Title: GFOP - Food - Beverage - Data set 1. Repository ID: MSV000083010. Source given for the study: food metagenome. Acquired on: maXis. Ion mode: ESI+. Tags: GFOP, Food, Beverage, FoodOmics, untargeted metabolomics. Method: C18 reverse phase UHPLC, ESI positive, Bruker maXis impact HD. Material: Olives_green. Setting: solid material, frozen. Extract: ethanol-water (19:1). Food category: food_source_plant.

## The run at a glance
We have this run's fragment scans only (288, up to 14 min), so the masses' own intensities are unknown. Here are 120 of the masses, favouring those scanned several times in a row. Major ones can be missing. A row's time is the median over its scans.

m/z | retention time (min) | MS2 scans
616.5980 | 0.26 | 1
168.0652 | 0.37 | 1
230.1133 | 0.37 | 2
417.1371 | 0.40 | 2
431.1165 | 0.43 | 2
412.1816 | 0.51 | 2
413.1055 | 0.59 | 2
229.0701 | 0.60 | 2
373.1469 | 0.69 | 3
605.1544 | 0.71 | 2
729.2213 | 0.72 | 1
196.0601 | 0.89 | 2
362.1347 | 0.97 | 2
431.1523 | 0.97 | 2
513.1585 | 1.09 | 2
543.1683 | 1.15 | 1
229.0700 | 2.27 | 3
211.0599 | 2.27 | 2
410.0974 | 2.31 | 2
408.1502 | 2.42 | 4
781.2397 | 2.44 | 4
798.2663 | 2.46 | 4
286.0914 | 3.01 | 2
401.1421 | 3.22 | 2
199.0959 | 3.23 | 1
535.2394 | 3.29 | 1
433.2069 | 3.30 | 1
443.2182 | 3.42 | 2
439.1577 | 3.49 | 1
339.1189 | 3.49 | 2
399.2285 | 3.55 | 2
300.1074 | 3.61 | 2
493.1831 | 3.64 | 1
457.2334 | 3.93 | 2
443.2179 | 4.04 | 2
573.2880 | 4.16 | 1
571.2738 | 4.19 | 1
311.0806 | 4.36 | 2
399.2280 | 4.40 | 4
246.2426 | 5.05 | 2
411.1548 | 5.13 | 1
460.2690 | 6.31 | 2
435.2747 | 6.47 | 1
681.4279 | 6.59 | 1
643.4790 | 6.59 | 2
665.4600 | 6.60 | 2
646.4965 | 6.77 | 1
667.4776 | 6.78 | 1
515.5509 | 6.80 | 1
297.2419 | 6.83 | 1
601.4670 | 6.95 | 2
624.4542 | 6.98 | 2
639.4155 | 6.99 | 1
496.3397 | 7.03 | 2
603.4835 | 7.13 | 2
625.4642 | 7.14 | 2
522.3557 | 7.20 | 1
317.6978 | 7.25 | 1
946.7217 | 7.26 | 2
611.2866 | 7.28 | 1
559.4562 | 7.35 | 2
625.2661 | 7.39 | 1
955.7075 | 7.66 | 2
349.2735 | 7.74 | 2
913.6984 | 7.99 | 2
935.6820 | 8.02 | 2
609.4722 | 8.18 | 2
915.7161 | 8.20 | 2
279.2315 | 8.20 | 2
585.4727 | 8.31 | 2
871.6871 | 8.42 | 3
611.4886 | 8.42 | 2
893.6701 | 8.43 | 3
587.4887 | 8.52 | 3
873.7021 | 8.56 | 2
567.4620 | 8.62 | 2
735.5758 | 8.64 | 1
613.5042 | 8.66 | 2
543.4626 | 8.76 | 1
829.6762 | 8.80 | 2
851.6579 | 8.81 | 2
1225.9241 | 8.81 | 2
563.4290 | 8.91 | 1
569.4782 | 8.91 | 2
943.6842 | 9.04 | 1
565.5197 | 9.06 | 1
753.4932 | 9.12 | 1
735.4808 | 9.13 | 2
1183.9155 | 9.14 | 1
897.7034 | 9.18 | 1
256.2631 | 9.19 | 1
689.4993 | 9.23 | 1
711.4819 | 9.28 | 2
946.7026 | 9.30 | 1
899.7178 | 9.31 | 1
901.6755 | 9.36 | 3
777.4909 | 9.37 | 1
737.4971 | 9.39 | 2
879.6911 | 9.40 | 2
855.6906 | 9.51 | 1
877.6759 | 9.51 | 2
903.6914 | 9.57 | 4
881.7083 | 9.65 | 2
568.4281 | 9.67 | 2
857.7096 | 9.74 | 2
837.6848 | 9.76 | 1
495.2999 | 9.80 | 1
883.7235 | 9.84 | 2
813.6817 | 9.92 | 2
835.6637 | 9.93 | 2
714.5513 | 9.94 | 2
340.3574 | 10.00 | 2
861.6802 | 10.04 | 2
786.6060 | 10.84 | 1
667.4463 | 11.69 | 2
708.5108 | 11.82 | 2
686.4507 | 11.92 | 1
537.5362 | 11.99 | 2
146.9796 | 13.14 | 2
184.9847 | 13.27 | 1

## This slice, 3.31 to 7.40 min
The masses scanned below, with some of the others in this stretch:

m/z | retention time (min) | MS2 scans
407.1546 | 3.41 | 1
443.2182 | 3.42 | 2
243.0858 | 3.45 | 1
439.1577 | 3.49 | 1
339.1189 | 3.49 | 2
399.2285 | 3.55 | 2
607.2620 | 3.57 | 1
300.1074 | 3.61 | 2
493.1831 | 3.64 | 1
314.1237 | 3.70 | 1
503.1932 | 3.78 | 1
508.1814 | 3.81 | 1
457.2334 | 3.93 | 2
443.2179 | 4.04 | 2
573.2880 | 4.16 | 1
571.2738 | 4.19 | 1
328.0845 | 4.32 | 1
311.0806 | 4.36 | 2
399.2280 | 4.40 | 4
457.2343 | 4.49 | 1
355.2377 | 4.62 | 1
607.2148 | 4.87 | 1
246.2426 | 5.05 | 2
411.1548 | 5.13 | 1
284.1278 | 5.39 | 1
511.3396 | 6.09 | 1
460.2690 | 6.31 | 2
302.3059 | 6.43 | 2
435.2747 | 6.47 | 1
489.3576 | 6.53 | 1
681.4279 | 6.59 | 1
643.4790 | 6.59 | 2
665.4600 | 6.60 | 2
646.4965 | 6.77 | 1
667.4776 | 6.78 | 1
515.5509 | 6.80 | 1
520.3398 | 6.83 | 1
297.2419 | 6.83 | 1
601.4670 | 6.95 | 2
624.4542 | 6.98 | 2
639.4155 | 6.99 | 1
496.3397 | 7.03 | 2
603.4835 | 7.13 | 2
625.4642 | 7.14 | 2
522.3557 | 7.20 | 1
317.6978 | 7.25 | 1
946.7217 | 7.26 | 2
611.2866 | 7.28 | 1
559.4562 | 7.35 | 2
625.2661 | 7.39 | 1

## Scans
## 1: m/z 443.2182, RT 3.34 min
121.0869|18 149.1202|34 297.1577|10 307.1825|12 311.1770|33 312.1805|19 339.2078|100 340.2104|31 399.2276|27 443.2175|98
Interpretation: Tentative composition C24H31N2O6+. (p = 0.54).
Assigned peaks:
- 149.1202 C10H15N+•
- 297.1577 C18H21N2O2+ (loss of C6H10O4)
- 312.1805 C16H26NO5+ (loss of C8H5NO)
- 339.2078 C21H27N2O2+ (loss of C3H4O4)
- 399.2276 C23H31N2O4+ (loss of CO2)
- 443.2175 C24H31N2O6+ (precursor)

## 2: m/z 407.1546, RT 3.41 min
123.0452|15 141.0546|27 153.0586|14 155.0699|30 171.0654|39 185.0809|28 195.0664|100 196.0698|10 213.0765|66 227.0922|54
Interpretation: Ion C17H27O11+, likely [M+H]+ of C17H26O11; structure open. (p = 0.96).
Assigned peaks:
- 141.0546 C7H9O3+
- 155.0699 C8H11O3+
- 171.0654 C8H11O4+
- 185.0809 C9H13O4+
- 213.0765 C10H13O5+ (loss of C7H14O6)
- 227.0922 C11H15O5+ (loss of C6H12O6)

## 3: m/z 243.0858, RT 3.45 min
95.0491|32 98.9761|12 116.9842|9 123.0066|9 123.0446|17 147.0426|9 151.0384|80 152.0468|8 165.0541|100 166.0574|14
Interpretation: Ion C11H15O6+, likely [M+H]+ of C11H14O6; structure open. (p = 0.97). Likely class: Prenol lipids.
Assigned peaks:
- 95.0491 C6H7O+ (loss of C5H8O5)
- 123.0446 C7H7O2+ (loss of C4H8O4)
- 151.0384 C8H7O3+ (loss of C3H8O3)
- 165.0541 C9H9O3+ (loss of C2H6O3)

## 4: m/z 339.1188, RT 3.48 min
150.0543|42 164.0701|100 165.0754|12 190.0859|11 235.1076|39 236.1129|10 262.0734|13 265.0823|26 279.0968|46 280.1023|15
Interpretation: Ion C15H19N2O7+, likely [M+H]+ of C15H18N2O7; structure open. (p = 0.84).
Assigned peaks:
- 150.0543 C8H8NO2+ (loss of C7H11NO5)
- 164.0701 C9H10NO2+ (loss of C6H9NO5)
- 190.0859 C11H12NO2+ (loss of C4H7NO5)
- 235.1076 C12H15N2O3+ (loss of C3H4O4)
- 265.0823 C12H13N2O5+ (loss of C3H6O2)
- 279.0968 C13H15N2O5+ (loss of C2H4O2)

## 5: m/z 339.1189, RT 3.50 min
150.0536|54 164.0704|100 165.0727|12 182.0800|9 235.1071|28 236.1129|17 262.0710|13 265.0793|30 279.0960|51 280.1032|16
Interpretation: Ion C15H19N2O7+, likely [M+H]+ of C15H18N2O7; structure open. (p = 0.84).
Assigned peaks:
- 150.0536 C8H8NO2+ (loss of C7H11NO5)
- 164.0704 C9H10NO2+ (loss of C6H9NO5)
- 182.0800 C9H12NO3+ (loss of C6H7NO4)
- 235.1071 C12H15N2O3+ (loss of C3H4O4)
- 262.0710 C13H12NO5+ (loss of C2H7NO2)
- 279.0960 C13H15N2O5+ (loss of C2H4O2)
- 280.1032 C13H16N2O5+•

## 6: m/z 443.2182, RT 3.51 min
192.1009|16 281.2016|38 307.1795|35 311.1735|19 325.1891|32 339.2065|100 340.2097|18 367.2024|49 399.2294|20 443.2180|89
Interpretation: Tentative composition C24H31N2O6+. (p = 0.80).
Assigned peaks:
- 192.1009 C11H14NO2+
- 281.2016 C19H25N2+ (loss of C5H6O6)
- 307.1795 C20H23N2O+ (loss of C4H8O5)
- 311.1735 C19H23N2O2+ (loss of C5H8O4)
- 325.1891 C20H25N2O2+ (loss of C4H6O4)
- 339.2065 C21H27N2O2+ (loss of C3H4O4)
- 367.2024 C22H27N2O3+ (loss of C2H4O3)
- 399.2294 C23H31N2O4+ (loss of CO2)
- 443.2180 C24H31N2O6+ (precursor)

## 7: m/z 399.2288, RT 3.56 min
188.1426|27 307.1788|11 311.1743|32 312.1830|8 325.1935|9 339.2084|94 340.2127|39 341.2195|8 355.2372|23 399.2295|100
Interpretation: Ion C23H31N2O4+, likely [M+H]+ of C23H30N2O4; structure open. (p = 0.83).
Candidates for C23H30N2O4 [M+H]+, with the chance of each:
- CCC12CCCN3CCC4(c5ccccc5N(OC(C)=O)C4C(C(=O)OC)C1)C32 0.28
- not listed 0.72
Assigned peaks:
- 188.1426 C13H18N+
- 307.1788 C20H23N2O+ (loss of C3H8O3)
- 311.1743 C19H23N2O2+ (loss of C4H8O2)
- 341.2195 C21H29N2O2+ (loss of C2H2O2)
- 355.2372 C22H31N2O2+ (loss of CO2)
- 399.2295 C23H31N2O4+ (precursor)

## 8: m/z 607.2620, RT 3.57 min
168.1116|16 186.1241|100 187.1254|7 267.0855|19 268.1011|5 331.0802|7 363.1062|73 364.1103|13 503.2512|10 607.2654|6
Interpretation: Formula candidates: C31H40N2NaO9+, score 0.15.

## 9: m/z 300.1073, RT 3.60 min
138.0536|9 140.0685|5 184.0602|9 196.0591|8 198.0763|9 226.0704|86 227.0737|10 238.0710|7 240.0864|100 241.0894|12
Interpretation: Level 4: C13H17NO7 | [M+H]+.
Assigned peaks:
- 138.0536 C7H8NO2+ (loss of C6H10O5)
- 184.0602 C8H10NO4+ (loss of C5H8O3)
- 196.0591 C9H10NO4+ (loss of C4H8O3)
- 198.0763 C9H12NO4+ (loss of C4H6O3)
- 226.0704 C10H12NO5+ (loss of C3H6O2)
- 238.0710 C11H12NO5+ (loss of C2H6O2)
- 240.0864 C11H14NO5+ (loss of C2H4O2)

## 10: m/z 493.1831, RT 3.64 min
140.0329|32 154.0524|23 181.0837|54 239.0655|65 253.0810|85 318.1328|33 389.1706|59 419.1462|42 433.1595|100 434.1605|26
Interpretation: Tentative composition C26H30NaO8+. Another ion of the same compound would help confirm this.

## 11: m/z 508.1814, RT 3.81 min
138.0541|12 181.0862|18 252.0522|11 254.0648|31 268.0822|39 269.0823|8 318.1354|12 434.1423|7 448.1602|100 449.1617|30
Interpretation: Ion C24H30NO11+, likely [M+H]+ of C24H29NO11; structure open. (p = 0.85). Likely class: Quinolines and derivatives. A better scan would help confirm this.
Candidates for C24H29NO11 [M+H]+, with the chance of each:
- COc1c2c(nc3ccccc13)OC(C(C)(C)OC1OC(COC(=O)CC(=O)O)C(O)C(O)C1O)C2 (in silico) 0.07
- COc1c2c(nc3ccccc13)OC(C)(C)C(OC1OC(COC(=O)CC(=O)O)C(O)C(O)C1O)C2 (in silico) 0.05
- not listed 0.88
Assigned peaks:
- 138.0541 C7H8NO2+
- 181.0862 C10H13O3+
- 254.0648 C11H12NO6+
- 268.0822 C12H14NO6+
- 434.1423 C21H24NO9+ (loss of C3H6O2)
- 448.1602 C22H26NO9+ (loss of C2H4O2)

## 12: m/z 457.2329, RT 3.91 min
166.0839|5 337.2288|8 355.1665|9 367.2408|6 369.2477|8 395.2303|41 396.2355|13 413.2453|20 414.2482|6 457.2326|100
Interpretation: Tentative composition C25H33N2O6+. A better scan would help confirm this. (p = 0.78).
Assigned peaks:
- 337.2288 C22H29N2O+ (loss of C3H4O5)
- 355.1665 C20H23N2O4+ (loss of C5H10O2)
- 395.2303 C24H31N2O3+ (loss of CH2O3)
- 457.2326 C25H33N2O6+ (precursor)

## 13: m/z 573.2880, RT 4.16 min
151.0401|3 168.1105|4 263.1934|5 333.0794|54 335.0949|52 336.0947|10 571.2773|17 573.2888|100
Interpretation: Ion C26H46NaO12+, likely [M+Na]+ of C26H46O12; structure open. (p = 0.94)

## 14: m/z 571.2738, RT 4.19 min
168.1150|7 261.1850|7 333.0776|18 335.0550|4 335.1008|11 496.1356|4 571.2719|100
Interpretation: Ion C26H44NaO12+, likely [M+Na]+ of C26H44O12; structure open. (p = 0.94).
Assigned peaks:
- 261.1850 C17H25O2+
- 333.0776 C11H18NaO10+
- 571.2719 C26H44NaO12+ (precursor)

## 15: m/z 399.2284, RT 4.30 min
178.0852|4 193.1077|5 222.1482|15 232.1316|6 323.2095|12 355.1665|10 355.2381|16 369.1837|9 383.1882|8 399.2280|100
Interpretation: Tentative composition C23H31N2O4+. (p = 0.82).
Candidates for C23H30N2O4 [M+H]+, with the chance of each:
- Penicolinate B, COC(=O)c1ccc(CCCCCCCCCCc2ccc(C(=O)O)nc2)cn1 0.16
- not listed 0.84
Assigned peaks:
- 178.0852 C10H12NO2+
- 222.1482 C13H20NO2+ (loss of C10H11NO2)
- 232.1316 C14H18NO2+ (loss of C9H13NO2)
- 323.2095 C21H27N2O+ (loss of C2H4O3)
- 355.1665 C20H23N2O4+ (loss of C3H8)
- 355.2381 C22H31N2O2+ (loss of CO2)
- 399.2280 C23H31N2O4+ (precursor)

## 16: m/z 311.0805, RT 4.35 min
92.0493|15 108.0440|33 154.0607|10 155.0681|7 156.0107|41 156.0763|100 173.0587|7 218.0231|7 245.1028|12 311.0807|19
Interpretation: [M+H]+ of C12H14N4O4S, probably Sulfadimethoxine, COc1cc(NS(=O)(=O)c2ccc(N)cc2)nc(OC)n1. (p = 0.79). Likely class: Benzene and substituted derivatives.
Candidates for C12H14N4O4S [M+H]+, with the chance of each:
- Sulfadimethoxine, COc1cc(NS(=O)(=O)c2ccc(N)cc2)nc(OC)n1 0.79
- sulphamoprine, COc1cc(OC)nc(NS(=O)(=O)c2ccc(N)cc2)n1 0.09
- Sulfadoxine, COc1ncnc(NS(=O)(=O)c2ccc(N)cc2)c1OC 0.05
- not listed 0.07
Assigned peaks:
- 92.0493 C6H6N+ from *c1ccc(N)cc1
- 108.0440 C6H6NO+
- 154.0607 C6H8N3O2+ from *Nc1cc(OC)nc(OC)n1
- 156.0107 C6H6NO2S+ from *S(=O)(=O)c1ccc(N)cc1
- 156.0763 C6H10N3O2+ from *Nc1cc(OC)nc(OC)n1
- 218.0231 C6H8N3O4S+ from *S(=O)(=O)Nc1cc(OC)nc(OC)n1
- 245.1028 C12H13N4O2+ (loss of H2O2S)
- 311.0807 C12H15N4O4S+ (precursor)

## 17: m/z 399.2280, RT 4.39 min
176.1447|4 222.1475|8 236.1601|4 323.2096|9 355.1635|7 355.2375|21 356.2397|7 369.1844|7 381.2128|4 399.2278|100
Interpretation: Tentative composition C23H31N2O4+. (p = 0.57).
Candidates for C23H30N2O4 [M+H]+, with the chance of each:
- Penicolinate B, COC(=O)c1ccc(CCCCCCCCCCc2ccc(C(=O)O)nc2)cn1 0.29
- not listed 0.71
Assigned peaks:
- 222.1475 C13H20NO2+ (loss of C10H11NO2)
- 323.2096 C21H27N2O+ (loss of C2H4O3)
- 355.1635 C20H23N2O4+ (loss of C3H8)
- 355.2375 C22H31N2O2+ (loss of CO2)
- 399.2278 C23H31N2O4+ (precursor)

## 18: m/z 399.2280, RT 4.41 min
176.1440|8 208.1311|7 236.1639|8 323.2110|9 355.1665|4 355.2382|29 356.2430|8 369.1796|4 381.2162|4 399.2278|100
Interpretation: Ion C23H31N2O4+, likely [M+H]+ of C23H30N2O4; structure open. (p = 0.81).
Assigned peaks:
- 176.1440 C12H18N+
- 236.1639 C14H22NO2+ (loss of C9H9NO2)
- 323.2110 C21H27N2O+ (loss of C2H4O3)
- 355.1665 C20H23N2O4+ (loss of C3H8)
- 355.2382 C22H31N2O2+ (loss of CO2)
- 369.1796 C21H25N2O4+ (loss of C2H6)
- 381.2162 C23H29N2O3+ (loss of H2O)
- 399.2278 C23H31N2O4+ (precursor)

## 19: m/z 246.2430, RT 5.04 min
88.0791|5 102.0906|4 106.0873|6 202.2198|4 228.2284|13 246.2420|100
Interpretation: Composition C14H32NO2+; not identified further. A better scan would help confirm this.

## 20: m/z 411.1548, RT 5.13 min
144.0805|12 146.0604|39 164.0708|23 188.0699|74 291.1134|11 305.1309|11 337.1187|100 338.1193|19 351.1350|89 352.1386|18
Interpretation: Composition C22H23N2O6+; not identified further. (p = 0.99).
Assigned peaks:
- 144.0805 C10H10N+
- 146.0604 C9H8NO+
- 164.0708 C9H10NO2+
- 188.0699 C11H10NO2+
- 291.1134 C18H15N2O2+ (loss of C4H8O4)
- 337.1187 C19H17N2O4+ (loss of C3H6O2)
- 351.1350 C20H19N2O4+ (loss of C2H4O2)

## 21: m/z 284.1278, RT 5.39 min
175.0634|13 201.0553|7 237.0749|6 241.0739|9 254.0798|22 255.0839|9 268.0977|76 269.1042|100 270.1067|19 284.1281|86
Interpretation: Tentative composition C17H18NO3+. (p = 0.63).
Assigned peaks:
- 175.0634 C10H9NO2+•
- 201.0553 C12H9O3+ (loss of C5H9N)
- 254.0798 C15H12NO3+ (loss of C2H6)
- 268.0977 C16H14NO3+ (loss of CH4)
- 269.1042 C16H15NO3+•
- 284.1281 C17H18NO3+ (precursor)

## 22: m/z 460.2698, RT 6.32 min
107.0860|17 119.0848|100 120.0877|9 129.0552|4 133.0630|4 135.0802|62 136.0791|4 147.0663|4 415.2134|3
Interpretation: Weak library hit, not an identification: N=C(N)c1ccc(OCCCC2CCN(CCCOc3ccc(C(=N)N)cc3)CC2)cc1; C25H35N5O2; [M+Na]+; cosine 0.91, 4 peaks. Fragments with one fitting formula: 119.0848 C9H11+, 107.0860 C8H11+.

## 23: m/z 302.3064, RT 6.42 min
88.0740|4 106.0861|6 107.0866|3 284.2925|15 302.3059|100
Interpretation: Composition C18H40NO2+; not identified further. (p = 1.00).
Assigned peaks:
- 284.2925 C18H38NO+ (loss of H2O)
- 302.3059 C18H40NO2+ (precursor)

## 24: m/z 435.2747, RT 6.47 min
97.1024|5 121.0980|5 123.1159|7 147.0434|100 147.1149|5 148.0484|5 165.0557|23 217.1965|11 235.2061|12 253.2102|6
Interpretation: Tentative composition C25H39O6+. Another ion of the same compound would help confirm this. (p = 0.51).
Assigned peaks:
- 123.1159 C9H15+
- 147.0434 C9H7O2+
- 235.2061 C16H27O+

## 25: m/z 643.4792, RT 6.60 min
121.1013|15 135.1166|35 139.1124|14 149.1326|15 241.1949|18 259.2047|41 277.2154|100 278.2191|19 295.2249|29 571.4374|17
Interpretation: Tentative composition C36H67O9+. (p = 0.78).
Assigned peaks:
- 121.1013 C9H13+
- 135.1166 C10H15+
- 139.1124 C9H15O+
- 149.1326 C11H17+
- 241.1949 C18H25+
- 259.2047 C18H27O+
- 277.2154 C18H29O2+
- 295.2249 C18H31O3+
- 571.4374 C36H59O5+

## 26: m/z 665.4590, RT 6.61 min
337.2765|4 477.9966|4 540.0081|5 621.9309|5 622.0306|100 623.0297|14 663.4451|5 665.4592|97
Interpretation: Tentative composition C36H66NaO9+. Another ion of the same compound would help confirm this. Much of the strong signal is not assigned to this ion.

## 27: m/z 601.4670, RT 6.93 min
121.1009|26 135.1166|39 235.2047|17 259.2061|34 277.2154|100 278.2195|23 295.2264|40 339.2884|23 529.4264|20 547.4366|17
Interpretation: Ion C34H65O8+, likely [M+H]+ of C34H64O8; structure open. (p = 0.91).
Assigned peaks:
- 121.1009 C9H13+
- 135.1166 C10H15+
- 235.2047 C16H27O+
- 259.2061 C18H27O+
- 277.2154 C18H29O2+
- 295.2264 C18H31O3+
- 339.2884 C21H39O3+
- 529.4264 C34H57O4+
- 547.4366 C34H59O5+ (loss of 3 H2O)

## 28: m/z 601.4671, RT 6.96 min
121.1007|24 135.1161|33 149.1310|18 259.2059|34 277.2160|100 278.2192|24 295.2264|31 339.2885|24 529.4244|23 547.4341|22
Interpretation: Ion C34H65O8+, likely [M+H]+ of C34H64O8; structure open. (p = 0.91).
Assigned peaks:
- 121.1007 C9H13+
- 135.1161 C10H15+
- 259.2059 C18H27O+
- 277.2160 C18H29O2+
- 295.2264 C18H31O3+
- 339.2885 C21H39O3+
- 529.4244 C34H57O4+
- 547.4341 C34H59O5+ (loss of 3 H2O)

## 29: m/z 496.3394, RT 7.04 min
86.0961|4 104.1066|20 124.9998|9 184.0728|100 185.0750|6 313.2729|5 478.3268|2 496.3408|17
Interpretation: Lipid: LPC 16:0 (C24H50NO7P, [M+H]+). The spectrum gives chain length, not branching or attachment site.
Assigned peaks:
- 86.0961 C5H12N+
- 104.1066 C5H14NO+
- 124.9998 C2H6O4P+
- 184.0728 C5H15NO4P+
- 313.2729 C19H37O3+ (loss of C5H14NO4P)
- 496.3408 C24H51NO7P+ (precursor)

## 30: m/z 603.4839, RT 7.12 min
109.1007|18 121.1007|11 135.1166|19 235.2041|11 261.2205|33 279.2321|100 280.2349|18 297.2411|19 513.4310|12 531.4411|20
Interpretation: Ion C34H67O8+, likely [M+H]+ of C34H66O8; structure open. (p = 0.77).
Assigned peaks:
- 109.1007 C8H13+
- 121.1007 C9H13+
- 135.1166 C10H15+
- 235.2041 C16H27O+
- 261.2205 C18H29O+
- 279.2321 C18H31O2+
- 297.2411 C18H33O3+
- 513.4310 C34H57O3+
- 531.4411 C34H59O4+

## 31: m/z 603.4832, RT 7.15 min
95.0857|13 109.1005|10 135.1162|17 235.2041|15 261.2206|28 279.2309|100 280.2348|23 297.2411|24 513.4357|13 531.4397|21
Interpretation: Ion C34H67O8+, likely [M+H]+ of C34H66O8; structure open. (p = 0.77).
Assigned peaks:
- 95.0857 C7H11+
- 109.1005 C8H13+
- 135.1162 C10H15+
- 235.2041 C16H27O+
- 261.2206 C18H29O+
- 279.2309 C18H31O2+
- 297.2411 C18H33O3+
- 531.4397 C34H59O4+

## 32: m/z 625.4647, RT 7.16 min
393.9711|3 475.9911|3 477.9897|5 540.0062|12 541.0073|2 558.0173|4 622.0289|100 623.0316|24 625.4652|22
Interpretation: Elutes with scan 30, and together they fit one molecule, C34H66O8, as [M+H]+ there and [M+Na]+ here. The ion is then C34H66NaO8+.

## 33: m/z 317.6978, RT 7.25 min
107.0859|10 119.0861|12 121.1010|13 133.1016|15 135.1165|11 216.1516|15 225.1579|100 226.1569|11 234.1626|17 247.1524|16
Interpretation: Fragments with one fitting formula: 107.0859 C8H11+.

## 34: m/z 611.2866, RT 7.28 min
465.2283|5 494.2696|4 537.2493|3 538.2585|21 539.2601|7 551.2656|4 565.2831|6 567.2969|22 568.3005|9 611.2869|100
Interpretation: Ion C35H39N4O6+, likely [M+H]+ of C35H38N4O6; structure open. (p = 0.96). Likely class: Tetrapyrroles and derivatives.
Assigned peaks:
- 465.2283 C29H29N4O2+ (loss of C6H10O4)
- 494.2696 C33H36NO3+ (loss of C2H3N3O3)
- 537.2493 C32H33N4O4+ (loss of C3H6O2)
- 538.2585 C34H36NO5+ (loss of CH3N3O)
- 551.2656 C33H35N4O4+ (loss of C2H4O2)
- 565.2831 C34H37N4O4+ (loss of CH2O2)
- 567.2969 C34H39N4O4+ (loss of CO2)
- 611.2869 C35H39N4O6+ (precursor)

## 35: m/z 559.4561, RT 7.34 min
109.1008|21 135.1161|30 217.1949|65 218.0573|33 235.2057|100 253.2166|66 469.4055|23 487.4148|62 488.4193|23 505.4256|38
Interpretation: Ion C32H63O7+, likely [M+H]+ of C32H62O7; structure open. (p = 0.93).
Candidates for C32H62O7 [M+H]+, with the chance of each:
- O=C(O)CCCCCCCCC(O)CCCCCCOC(=O)CCCCCCCCC(O)CCCCCCO 0.17
- O=C(O)CCCCCCCCC(CCCCCCO)OC(=O)CCCCCCCCC(O)CCCCCCO 0.06
- not listed 0.77
Assigned peaks:
- 109.1008 C8H13+
- 135.1161 C10H15+
- 217.1949 C16H25+
- 235.2057 C16H27O+
- 253.2166 C16H29O2+
- 469.4055 C32H53O2+
- 487.4148 C32H55O3+
- 505.4256 C32H57O4+ (loss of 3 H2O)

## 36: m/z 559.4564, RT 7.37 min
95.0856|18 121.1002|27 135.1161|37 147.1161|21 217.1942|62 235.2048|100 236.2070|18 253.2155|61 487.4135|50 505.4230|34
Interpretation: Ion C32H63O7+, likely [M+H]+ of C32H62O7; structure open. (p = 0.95).
Candidates for C32H62O7 [M+H]+, with the chance of each:
- O=C(O)CCCCCCCCC(O)CCCCCCOC(=O)CCCCCCCCC(O)CCCCCCO 0.17
- O=C(O)CCCCCCCCC(CCCCCCO)OC(=O)CCCCCCCCC(O)CCCCCCO 0.06
- not listed 0.77
Assigned peaks:
- 95.0856 C7H11+
- 121.1002 C9H13+
- 135.1161 C10H15+
- 147.1161 C11H15+
- 217.1942 C16H25+
- 235.2048 C16H27O+
- 253.2155 C16H29O2+
- 487.4135 C32H55O3+
- 505.4230 C32H57O4+ (loss of 3 H2O)

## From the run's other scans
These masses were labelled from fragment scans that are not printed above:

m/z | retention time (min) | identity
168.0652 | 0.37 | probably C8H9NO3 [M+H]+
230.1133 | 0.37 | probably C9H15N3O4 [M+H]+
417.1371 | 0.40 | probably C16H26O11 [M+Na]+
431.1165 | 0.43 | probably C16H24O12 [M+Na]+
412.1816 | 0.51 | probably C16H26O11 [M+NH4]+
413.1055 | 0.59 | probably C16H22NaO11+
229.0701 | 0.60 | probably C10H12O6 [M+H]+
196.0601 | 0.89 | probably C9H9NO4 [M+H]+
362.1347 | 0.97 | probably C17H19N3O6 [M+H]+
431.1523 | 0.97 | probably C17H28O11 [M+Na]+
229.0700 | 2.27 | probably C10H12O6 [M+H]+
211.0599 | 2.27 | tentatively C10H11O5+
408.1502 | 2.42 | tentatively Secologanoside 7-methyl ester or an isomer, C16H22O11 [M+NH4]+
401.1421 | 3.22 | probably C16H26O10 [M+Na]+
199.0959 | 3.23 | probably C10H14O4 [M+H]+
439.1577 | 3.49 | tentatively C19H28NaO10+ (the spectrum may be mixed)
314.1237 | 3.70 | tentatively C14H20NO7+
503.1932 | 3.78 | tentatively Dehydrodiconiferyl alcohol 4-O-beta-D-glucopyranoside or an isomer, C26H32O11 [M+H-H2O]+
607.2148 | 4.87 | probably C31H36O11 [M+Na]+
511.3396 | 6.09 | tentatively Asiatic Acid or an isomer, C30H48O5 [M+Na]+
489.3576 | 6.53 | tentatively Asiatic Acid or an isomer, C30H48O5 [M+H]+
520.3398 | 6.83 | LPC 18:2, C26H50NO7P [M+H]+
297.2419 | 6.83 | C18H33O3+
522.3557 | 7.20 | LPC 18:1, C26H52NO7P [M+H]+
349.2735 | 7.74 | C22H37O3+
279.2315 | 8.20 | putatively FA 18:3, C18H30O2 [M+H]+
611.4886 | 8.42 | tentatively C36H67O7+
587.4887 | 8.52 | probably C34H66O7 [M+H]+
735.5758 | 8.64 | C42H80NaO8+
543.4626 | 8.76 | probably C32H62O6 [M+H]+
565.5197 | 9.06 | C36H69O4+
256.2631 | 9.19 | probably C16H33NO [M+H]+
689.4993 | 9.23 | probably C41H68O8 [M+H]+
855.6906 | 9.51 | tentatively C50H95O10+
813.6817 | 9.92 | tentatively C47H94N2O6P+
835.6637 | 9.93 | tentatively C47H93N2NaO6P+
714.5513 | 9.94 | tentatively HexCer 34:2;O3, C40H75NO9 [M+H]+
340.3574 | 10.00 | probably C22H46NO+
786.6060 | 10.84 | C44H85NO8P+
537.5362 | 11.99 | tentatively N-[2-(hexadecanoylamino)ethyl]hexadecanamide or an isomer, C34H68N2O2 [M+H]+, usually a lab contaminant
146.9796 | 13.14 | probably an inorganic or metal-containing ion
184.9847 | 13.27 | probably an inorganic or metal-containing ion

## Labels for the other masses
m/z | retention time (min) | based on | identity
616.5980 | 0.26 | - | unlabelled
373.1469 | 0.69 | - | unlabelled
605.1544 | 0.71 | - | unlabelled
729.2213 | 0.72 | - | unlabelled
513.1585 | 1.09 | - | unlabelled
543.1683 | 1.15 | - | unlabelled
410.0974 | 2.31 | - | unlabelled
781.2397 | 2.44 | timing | probably [2M+H]+ of the molecule that gives 408.1502 (tentatively Secologanoside 7-methyl ester or an isomer)
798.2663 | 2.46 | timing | probably [2M+NH4]+ of the molecule that gives 408.1502 (tentatively Secologanoside 7-methyl ester or an isomer)
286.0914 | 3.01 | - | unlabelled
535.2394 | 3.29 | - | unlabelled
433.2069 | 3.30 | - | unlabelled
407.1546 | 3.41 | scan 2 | probably C17H26O11 [M+H]+
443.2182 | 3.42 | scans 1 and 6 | tentatively C24H31N2O6+
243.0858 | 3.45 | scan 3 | probably C11H14O6 [M+H]+
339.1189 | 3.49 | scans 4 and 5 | probably C15H18N2O7 [M+H]+
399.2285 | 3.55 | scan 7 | probably C23H30N2O4 [M+H]+
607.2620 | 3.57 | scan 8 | unlabelled
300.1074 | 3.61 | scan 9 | probably C13H17NO7 [M+H]+
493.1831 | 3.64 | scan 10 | tentatively C26H30NaO8+
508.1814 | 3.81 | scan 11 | probably C24H29NO11 [M+H]+
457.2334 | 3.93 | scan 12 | tentatively C25H33N2O6+
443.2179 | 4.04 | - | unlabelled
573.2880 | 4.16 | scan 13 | probably C26H46O12 [M+Na]+
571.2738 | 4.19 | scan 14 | probably C26H44O12 [M+Na]+
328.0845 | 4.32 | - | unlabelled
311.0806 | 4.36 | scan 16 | likely Sulfadimethoxine, C12H14N4O4S [M+H]+, often an added standard
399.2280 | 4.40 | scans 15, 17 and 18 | probably C23H30N2O4 [M+H]+
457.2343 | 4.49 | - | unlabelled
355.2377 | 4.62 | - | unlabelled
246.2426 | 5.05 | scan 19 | probably C14H32NO2+
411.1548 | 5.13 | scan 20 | C22H23N2O6+
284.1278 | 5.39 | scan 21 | tentatively C17H18NO3+
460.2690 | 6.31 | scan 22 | unlabelled
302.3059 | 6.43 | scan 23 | C18H40NO2+
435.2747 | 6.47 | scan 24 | tentatively C25H39O6+
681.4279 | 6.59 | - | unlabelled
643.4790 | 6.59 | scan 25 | tentatively C36H67O9+
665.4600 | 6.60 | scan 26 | tentatively C36H66NaO9+ (the spectrum may be mixed)
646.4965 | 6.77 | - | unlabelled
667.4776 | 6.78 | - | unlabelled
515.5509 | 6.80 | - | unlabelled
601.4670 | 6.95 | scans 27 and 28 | probably C34H64O8 [M+H]+
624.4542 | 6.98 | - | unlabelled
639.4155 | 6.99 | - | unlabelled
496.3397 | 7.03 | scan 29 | LPC 16:0, C24H50NO7P [M+H]+
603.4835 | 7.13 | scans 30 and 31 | probably C34H66O8 [M+H]+
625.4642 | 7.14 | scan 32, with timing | probably [M+Na]+ of the molecule that gives 603.4835 (C34H66O8)
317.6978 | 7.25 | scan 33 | unlabelled
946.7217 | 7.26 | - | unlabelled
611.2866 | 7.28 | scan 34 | probably C35H38N4O6 [M+H]+
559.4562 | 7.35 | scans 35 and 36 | probably C32H62O7 [M+H]+
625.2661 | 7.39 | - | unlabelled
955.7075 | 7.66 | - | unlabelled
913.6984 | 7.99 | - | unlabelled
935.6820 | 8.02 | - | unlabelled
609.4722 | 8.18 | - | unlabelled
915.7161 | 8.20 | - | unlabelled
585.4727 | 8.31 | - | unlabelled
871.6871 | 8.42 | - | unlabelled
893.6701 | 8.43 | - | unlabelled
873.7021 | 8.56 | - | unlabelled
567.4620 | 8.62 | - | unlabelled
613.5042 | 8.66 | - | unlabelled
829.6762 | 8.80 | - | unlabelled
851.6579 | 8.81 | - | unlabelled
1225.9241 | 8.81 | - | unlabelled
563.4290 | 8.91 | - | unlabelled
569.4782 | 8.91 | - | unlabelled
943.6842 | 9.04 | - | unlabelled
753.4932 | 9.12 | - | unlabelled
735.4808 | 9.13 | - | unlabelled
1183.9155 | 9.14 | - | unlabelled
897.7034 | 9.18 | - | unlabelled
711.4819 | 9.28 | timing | probably [M+Na]+ of the molecule that gives 689.4993 (C41H68O8)
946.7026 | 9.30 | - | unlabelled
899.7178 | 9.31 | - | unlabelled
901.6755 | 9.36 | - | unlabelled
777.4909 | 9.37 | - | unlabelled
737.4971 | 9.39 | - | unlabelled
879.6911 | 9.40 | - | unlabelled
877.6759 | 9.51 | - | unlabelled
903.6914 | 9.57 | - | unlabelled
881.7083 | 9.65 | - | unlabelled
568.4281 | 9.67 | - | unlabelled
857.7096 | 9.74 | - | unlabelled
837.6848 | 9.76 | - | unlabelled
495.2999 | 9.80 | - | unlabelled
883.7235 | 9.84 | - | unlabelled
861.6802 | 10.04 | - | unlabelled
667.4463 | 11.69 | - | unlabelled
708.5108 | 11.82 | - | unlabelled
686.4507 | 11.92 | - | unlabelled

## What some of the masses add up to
- At 2.42 min, 3 masses probably come from one molecule, tentatively Secologanoside 7-methyl ester or an isomer (C16H22O11): 408.1502 [M+NH4]+, 781.2397 [2M+H]+ and 798.2663 [2M+NH4]+.
- At 7.13 min, 2 masses probably come from one molecule, C34H66O8: 603.4835 [M+H]+ and 625.4642 [M+Na]+.
- At 9.23 min, 2 masses probably come from one molecule, C41H68O8: 689.4993 [M+H]+ and 711.4819 [M+Na]+.